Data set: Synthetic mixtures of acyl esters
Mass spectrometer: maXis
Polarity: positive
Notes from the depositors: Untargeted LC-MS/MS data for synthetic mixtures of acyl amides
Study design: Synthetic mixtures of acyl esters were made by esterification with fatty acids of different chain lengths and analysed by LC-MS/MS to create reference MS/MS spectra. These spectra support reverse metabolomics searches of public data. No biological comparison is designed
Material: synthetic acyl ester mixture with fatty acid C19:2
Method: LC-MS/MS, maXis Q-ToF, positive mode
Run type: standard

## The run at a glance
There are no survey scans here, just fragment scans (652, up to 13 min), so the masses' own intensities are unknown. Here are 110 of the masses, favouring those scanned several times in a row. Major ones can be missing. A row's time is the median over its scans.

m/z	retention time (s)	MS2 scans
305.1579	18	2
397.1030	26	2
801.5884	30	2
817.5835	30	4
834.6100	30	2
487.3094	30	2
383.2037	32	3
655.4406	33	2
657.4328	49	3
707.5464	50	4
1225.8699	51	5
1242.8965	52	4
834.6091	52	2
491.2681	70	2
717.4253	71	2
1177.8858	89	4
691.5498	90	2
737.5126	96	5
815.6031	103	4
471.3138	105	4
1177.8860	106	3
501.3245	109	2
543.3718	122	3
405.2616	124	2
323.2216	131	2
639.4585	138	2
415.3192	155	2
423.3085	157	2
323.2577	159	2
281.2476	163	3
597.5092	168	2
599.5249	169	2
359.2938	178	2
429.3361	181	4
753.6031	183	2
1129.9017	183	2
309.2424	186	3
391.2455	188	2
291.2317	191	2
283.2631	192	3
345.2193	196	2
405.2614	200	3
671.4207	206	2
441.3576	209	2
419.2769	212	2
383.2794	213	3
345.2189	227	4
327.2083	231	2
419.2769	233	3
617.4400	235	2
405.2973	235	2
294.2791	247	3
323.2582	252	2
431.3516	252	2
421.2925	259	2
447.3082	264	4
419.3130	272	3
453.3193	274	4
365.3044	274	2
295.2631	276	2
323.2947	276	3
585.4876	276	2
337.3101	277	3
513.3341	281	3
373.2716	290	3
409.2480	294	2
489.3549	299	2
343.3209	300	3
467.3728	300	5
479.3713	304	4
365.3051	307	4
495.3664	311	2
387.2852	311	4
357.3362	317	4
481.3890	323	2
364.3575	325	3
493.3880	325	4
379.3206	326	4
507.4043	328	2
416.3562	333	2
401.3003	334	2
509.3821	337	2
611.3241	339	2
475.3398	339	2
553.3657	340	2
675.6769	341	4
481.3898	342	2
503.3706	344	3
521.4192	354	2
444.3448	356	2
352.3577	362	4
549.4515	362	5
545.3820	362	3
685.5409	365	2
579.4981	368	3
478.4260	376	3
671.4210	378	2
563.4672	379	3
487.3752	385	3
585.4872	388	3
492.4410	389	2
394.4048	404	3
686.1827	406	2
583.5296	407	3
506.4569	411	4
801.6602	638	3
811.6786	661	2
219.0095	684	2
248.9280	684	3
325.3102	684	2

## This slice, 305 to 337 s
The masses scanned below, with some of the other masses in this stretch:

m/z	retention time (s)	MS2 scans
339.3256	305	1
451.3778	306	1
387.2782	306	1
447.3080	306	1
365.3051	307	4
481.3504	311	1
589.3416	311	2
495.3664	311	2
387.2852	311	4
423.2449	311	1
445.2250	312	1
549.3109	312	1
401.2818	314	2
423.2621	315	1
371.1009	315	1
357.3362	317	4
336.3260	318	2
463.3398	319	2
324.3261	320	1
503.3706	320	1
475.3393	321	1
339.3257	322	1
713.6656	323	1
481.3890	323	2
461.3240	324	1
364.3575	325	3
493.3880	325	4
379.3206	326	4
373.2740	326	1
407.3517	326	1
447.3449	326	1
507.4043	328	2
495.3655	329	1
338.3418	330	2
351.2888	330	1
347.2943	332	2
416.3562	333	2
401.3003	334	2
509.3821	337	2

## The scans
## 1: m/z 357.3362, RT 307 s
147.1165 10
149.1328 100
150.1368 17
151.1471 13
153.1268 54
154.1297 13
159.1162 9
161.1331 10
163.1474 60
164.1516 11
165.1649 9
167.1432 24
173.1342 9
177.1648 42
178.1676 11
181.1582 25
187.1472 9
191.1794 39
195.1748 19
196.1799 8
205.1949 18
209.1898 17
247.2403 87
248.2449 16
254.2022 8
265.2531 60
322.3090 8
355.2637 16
Likely formula C22H44O3 ([M+H]+, ion C22H45O3+).
Fragment ions: 195.1748 = C13H23O+; 191.1794 = C14H23+; 181.1582 = C12H21O+; 167.1432 = C11H19O+; 151.1471 = C11H19+

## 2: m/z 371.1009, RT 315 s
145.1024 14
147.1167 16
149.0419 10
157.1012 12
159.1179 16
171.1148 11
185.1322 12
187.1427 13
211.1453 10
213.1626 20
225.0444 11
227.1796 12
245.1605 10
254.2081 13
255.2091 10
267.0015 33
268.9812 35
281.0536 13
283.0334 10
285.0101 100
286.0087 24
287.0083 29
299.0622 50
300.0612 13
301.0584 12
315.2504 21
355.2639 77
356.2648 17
Small ions: 157.1012 C12H13+.

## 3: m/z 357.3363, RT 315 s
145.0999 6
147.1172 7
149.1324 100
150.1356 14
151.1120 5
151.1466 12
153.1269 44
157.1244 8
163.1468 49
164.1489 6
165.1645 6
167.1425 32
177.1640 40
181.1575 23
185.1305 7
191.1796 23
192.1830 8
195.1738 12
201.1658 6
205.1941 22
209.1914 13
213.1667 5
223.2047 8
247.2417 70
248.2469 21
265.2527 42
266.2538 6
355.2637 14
Likely formula C22H44O3 ([M+H]+, ion C22H45O3+). Likely class: Fatty Acyls.
Fragment ions: 195.1738 = C13H23O+; 191.1796 = C14H23+; 181.1575 = C12H21O+; 177.1640 = C13H21+; 167.1425 = C11H19O+

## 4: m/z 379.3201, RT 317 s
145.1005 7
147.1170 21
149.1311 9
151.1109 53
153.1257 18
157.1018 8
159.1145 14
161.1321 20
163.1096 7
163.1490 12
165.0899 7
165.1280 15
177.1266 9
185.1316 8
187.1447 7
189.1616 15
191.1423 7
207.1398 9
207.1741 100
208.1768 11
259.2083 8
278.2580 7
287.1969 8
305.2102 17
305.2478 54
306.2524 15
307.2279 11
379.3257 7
Likely formula C22H44O3 ([M+Na]+, ion C22H44NaO3+). Another ion of the same compound would help confirm this.
Fragment ions: 207.1741 = C14H23O+; 165.1280 = C11H17O+; 163.1096 = C9H16NaO+

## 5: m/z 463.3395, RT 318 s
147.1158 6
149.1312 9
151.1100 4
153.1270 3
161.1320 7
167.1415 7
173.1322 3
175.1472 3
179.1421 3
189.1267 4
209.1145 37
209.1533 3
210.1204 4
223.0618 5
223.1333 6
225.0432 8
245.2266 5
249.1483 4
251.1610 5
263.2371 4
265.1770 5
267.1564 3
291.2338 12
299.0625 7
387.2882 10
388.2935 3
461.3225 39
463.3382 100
Small ions: 173.1322 C13H17+.

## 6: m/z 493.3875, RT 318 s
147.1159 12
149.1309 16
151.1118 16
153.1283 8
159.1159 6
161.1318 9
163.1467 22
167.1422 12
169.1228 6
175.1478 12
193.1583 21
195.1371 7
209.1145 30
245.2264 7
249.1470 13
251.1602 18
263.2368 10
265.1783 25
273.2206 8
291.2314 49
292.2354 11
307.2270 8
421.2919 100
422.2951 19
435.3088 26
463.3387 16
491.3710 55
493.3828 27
Tentative composition C30H53O5+. This scan alone may not settle the call.

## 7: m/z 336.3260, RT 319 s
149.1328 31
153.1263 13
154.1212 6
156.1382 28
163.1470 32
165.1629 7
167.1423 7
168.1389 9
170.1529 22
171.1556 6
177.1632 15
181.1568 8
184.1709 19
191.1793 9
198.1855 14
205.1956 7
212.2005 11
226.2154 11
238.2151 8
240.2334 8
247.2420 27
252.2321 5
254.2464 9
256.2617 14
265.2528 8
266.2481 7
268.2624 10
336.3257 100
Tentative composition C22H42NO+.
Fragment ions: 336.3257 = C22H42NO+ (precursor); 268.2624 = C17H34NO+ (loss of C5H8); 266.2481 = C17H32NO+ (loss of C5H10); 265.2528 = C18H33O+ (loss of C4H9N); 254.2464 = C16H32NO+ (loss of C6H10); 252.2321 = C16H30NO+ (loss of C6H12); 247.2420 = C18H31+ (loss of C4H11NO); 238.2151 = C15H28NO+ (loss of C7H14); 226.2154 = C14H28NO+; 212.2005 = C13H26NO+; 205.1956 = C15H25+; 198.1855 = C12H24NO+; 191.1793 = C14H23+; 177.1632 = C13H21+; 170.1529 = C10H20NO+; 168.1389 = C10H18NO+; 167.1423 = C11H19O+; 165.1629 = C12H21+; 156.1382 = C9H18NO+

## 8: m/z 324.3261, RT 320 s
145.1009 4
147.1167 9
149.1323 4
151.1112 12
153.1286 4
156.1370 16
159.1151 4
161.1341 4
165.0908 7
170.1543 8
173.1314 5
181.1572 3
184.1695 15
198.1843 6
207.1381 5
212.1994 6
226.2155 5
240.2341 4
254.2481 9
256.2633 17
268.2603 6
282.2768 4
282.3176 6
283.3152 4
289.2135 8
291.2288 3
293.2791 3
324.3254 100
Tentative composition C21H42NO+.

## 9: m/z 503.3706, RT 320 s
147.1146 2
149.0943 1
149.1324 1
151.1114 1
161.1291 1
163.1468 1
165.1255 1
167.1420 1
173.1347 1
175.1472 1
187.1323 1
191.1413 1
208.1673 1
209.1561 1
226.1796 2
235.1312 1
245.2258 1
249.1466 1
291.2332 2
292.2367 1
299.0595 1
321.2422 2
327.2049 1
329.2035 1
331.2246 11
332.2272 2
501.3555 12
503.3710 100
Tentative composition C29H52NaO5+.

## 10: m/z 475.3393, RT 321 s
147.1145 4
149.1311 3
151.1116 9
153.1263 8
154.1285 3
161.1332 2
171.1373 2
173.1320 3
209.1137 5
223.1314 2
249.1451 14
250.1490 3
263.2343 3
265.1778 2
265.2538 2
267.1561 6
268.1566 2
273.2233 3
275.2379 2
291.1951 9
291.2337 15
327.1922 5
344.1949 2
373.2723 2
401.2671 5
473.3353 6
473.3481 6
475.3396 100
Tentative composition C27H48NaO5+. Another ion of the same compound would help confirm this.
Fragment ions: 401.2671 = C23H38NaO4+ (loss of C4H10O); 291.1951 = C18H27O3+; 267.1561 = C13H24NaO4+; 265.1778 = C14H26NaO3+; 263.2343 = C16H32NaO+; 249.1451 = C13H22NaO3+; 223.1314 = C13H19O3+; 209.1137 = C10H18NaO3+; 173.1320 = C13H17+; 171.1373 = C10H19O2+

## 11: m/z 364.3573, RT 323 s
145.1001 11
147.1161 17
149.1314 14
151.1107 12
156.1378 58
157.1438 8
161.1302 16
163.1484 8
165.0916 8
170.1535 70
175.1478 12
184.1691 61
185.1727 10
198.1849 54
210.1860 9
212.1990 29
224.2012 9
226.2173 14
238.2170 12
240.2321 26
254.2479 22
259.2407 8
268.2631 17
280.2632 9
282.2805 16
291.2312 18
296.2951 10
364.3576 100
Tentatively the lipid FA 18:2 amide of hexylamine (C24H45NO, [M+H]+).
Fragment ions: 364.3576 = C24H46NO+ (precursor); 296.2951 = C19H38NO+ (loss of C5H8); 280.2632 = C18H34NO+ (loss of C6H12); 268.2631 = C17H34NO+ (loss of C7H12); 254.2479 = C16H32NO+; 240.2321 = C15H30NO+; 238.2170 = C15H28NO+; 224.2012 = C14H26NO+; 198.1849 = C12H24NO+; 184.1691 = C11H22NO+; 170.1535 = C10H20NO+; 156.1378 = C9H18NO+

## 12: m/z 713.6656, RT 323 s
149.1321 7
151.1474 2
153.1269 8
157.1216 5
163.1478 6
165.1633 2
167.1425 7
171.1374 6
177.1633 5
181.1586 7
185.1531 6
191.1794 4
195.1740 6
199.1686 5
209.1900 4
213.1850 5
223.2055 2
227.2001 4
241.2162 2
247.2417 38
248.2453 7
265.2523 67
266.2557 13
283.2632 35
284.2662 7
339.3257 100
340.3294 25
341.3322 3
Tentative composition C44H89O6+. Likely class: Fatty Acyls.
Fragment ions: 339.3257 = C22H43O2+; 283.2632 = C18H35O2+; 265.2523 = C18H33O+; 247.2417 = C18H31+; 227.2001 = C14H27O2+; 213.1850 = C13H25O2+; 209.1900 = C14H25O+; 199.1686 = C12H23O2+; 195.1740 = C13H23O+; 191.1794 = C14H23+; 185.1531 = C11H21O2+; 181.1586 = C12H21O+; 177.1633 = C13H21+; 171.1374 = C10H19O2+; 167.1425 = C11H19O+; 157.1216 = C9H17O2+

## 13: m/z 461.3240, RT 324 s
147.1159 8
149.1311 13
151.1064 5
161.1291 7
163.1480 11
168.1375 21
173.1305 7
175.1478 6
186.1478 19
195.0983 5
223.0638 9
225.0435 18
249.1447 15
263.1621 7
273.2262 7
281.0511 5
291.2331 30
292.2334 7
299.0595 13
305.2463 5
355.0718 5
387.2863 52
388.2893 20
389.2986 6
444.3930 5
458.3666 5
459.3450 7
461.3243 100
Tentative composition C26H46NaO5+. Another ion of the same compound would help confirm this.

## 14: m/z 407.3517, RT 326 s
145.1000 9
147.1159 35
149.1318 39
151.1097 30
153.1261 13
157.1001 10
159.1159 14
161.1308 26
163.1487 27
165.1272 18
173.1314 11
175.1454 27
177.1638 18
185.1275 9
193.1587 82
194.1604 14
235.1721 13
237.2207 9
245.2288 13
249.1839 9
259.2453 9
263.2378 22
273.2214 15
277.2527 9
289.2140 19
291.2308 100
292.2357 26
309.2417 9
Likely formula C26H46O3 ([M+H]+, ion C26H47O3+).
Fragment ions: 309.2417 = C19H33O3+ (loss of C7H14); 277.2527 = C19H33O+; 249.1839 = C16H25O2+; 237.2207 = C16H29O+; 193.1587 = C13H21O+; 177.1638 = C13H21+; 173.1314 = C13H17+; 165.1272 = C11H17O+; 159.1159 = C12H15+; 157.1001 = C12H13+

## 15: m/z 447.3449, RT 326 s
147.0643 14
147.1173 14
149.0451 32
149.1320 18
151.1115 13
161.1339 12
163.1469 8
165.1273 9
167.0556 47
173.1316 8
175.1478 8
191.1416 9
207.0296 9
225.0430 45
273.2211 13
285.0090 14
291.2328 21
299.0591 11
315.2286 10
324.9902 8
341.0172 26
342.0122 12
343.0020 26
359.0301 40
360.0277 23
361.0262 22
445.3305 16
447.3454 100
Tentative composition C28H47O4+. This scan alone may not settle the call. Some main peaks are unassigned, so the spectrum may be mixed.

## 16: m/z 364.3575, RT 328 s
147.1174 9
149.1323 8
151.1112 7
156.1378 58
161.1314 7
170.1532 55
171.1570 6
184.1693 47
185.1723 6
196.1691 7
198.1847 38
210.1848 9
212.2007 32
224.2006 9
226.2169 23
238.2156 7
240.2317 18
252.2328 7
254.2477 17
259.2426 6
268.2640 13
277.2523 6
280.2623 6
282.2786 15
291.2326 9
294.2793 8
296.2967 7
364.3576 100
Tentatively the lipid FA 18:2 amide of hexylamine (C24H45NO, [M+H]+).
Fragment ions: 364.3576 = C24H46NO+ (precursor); 294.2793 = C19H36NO+ (loss of C5H10); 282.2786 = C18H36NO+ (loss of C6H10); 280.2623 = C18H34NO+ (loss of C6H12); 277.2523 = C19H33O+ (loss of C5H13N); 268.2640 = C17H34NO+ (loss of C7H12); 254.2477 = C16H32NO+; 252.2328 = C16H30NO+; 240.2317 = C15H30NO+; 238.2156 = C15H28NO+; 226.2169 = C14H28NO+; 224.2006 = C14H26NO+; 212.2007 = C13H26NO+; 210.1848 = C13H24NO+; 198.1847 = C12H24NO+; 196.1691 = C12H22NO+; 184.1693 = C11H22NO+; 170.1532 = C10H20NO+; 156.1378 = C9H18NO+

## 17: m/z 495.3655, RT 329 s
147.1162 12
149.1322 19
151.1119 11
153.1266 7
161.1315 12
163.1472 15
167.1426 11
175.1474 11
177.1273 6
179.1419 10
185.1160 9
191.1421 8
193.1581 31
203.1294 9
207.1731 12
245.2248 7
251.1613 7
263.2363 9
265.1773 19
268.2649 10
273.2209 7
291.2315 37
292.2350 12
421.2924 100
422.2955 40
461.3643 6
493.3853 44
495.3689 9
Unassigned.

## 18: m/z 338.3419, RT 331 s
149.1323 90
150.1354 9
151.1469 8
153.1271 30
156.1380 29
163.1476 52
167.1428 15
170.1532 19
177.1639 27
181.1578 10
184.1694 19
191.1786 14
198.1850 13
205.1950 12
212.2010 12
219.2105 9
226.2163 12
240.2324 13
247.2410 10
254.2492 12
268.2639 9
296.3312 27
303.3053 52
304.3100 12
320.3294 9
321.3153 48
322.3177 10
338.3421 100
Ion formula C22H44NO+; adduct and structure open.
Fragment ions: 338.3421 = C22H44NO+ (precursor); 321.3153 = C22H41O+ (loss of NH3); 320.3294 = C22H42N+ (loss of H2O); 303.3053 = C22H39+ (loss of H2O + NH3); 296.3312 = C20H42N+ (loss of C2H2O); 268.2639 = C17H34NO+ (loss of C5H10); 240.2324 = C15H30NO+ (loss of C7H14); 226.2163 = C14H28NO+; 212.2010 = C13H26NO+; 198.1850 = C12H24NO+; 184.1694 = C11H22NO+; 181.1578 = C12H21O+; 177.1639 = C13H21+; 170.1532 = C10H20NO+; 167.1428 = C11H19O+; 156.1380 = C9H18NO+; 151.1469 = C11H19+

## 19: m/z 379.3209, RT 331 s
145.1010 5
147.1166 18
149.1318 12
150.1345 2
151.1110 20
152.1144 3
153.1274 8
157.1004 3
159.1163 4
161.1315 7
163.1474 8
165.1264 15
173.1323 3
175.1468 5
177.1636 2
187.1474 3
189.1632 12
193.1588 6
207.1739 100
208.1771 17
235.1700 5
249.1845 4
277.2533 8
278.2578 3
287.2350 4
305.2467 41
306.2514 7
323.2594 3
Likely formula C24H42O3 ([M+H]+, ion C24H43O3+).
Fragment ions: 305.2467 = C20H33O2+ (loss of C4H10O); 277.2533 = C19H33O+; 207.1739 = C14H23O+; 193.1588 = C13H21O+; 189.1632 = C14H21+; 165.1264 = C11H17O+

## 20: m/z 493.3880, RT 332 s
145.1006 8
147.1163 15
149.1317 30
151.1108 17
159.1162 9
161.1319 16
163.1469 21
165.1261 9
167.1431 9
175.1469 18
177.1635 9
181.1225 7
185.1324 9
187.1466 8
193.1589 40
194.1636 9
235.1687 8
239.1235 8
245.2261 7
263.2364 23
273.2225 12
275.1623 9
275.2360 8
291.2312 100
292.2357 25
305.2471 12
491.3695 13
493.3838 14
Tentative composition C30H53O5+. This scan alone may not settle the call.
Fragment ions: 493.3838 = C30H53O5+ (precursor); 305.2471 = C20H33O2+; 275.2360 = C19H31O+; 263.2364 = C18H31O+; 245.2261 = C18H29+; 235.1687 = C15H23O2+; 193.1589 = C13H21O+; 185.1324 = C14H17+; 181.1225 = C11H17O2+; 177.1635 = C13H21+; 167.1431 = C11H19O+; 159.1162 = C12H15+

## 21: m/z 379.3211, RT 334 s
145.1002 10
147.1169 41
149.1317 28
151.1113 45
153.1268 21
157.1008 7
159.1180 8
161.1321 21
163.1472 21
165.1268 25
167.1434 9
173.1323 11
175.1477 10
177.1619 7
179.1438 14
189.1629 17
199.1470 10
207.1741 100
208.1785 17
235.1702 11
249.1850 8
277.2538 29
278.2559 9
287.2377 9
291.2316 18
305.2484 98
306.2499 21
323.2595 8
Likely formula C24H42O3 ([M+H]+, ion C24H43O3+).
Fragment ions: 305.2484 = C20H33O2+ (loss of C4H10O); 249.1850 = C16H25O2+; 207.1741 = C14H23O+; 199.1470 = C15H19+; 189.1629 = C14H21+; 173.1323 = C13H17+; 167.1434 = C11H19O+; 165.1268 = C11H17O+; 157.1008 = C12H13+

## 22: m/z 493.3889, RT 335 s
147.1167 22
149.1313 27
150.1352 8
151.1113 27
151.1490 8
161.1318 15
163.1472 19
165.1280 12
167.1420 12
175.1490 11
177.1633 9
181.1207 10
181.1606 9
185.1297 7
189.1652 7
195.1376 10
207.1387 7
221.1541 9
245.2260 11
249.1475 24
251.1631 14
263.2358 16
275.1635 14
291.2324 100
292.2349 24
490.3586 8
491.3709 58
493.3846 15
Tentative composition C30H53O5+. This scan alone may not settle the call.
Fragment ions: 493.3846 = C30H53O5+ (precursor); 263.2358 = C18H31O+; 251.1631 = C15H23O3+; 249.1475 = C15H21O3+; 245.2260 = C18H29+; 221.1541 = C14H21O2+; 195.1376 = C12H19O2+; 177.1633 = C13H21+; 167.1420 = C11H19O+; 165.1280 = C11H17O+

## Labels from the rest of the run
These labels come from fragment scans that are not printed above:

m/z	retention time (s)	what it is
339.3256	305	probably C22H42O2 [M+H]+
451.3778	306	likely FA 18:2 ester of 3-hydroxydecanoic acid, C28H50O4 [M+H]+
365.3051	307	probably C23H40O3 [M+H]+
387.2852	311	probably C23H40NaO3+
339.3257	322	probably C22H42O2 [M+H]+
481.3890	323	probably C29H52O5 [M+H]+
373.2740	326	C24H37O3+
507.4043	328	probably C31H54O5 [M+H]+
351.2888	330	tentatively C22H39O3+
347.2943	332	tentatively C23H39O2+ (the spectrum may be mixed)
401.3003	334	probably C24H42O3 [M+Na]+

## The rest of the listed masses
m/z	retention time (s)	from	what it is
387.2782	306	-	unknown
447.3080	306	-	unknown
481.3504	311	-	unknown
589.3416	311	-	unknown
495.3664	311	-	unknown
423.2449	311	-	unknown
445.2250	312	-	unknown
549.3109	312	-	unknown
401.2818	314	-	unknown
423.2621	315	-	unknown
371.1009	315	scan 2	unknown
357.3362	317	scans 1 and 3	probably C22H44O3 [M+H]+
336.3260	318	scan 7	tentatively C22H42NO+
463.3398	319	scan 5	unknown
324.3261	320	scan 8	tentatively C21H42NO+
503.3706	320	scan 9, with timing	probably [M+Na]+ of the molecule that gives 481.3890 (C29H52O5)
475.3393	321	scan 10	tentatively C27H48NaO5+
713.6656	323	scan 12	tentatively C44H89O6+
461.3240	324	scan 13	tentatively C26H46NaO5+
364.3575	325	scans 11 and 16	tentatively FA 18:2 amide of hexylamine, C24H45NO [M+H]+
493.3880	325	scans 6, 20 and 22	tentatively C30H53O5+
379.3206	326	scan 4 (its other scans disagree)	probably C22H44O3 [M+Na]+
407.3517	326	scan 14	probably C26H46O3 [M+H]+
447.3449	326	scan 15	tentatively C28H47O4+ (the spectrum may be mixed)
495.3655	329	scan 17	unknown
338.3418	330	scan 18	C22H44NO+
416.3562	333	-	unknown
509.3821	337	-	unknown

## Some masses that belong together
- At 323 s, 2 masses probably come from one molecule, C29H52O5: 481.3890 [M+H]+ and 503.3706 [M+Na]+.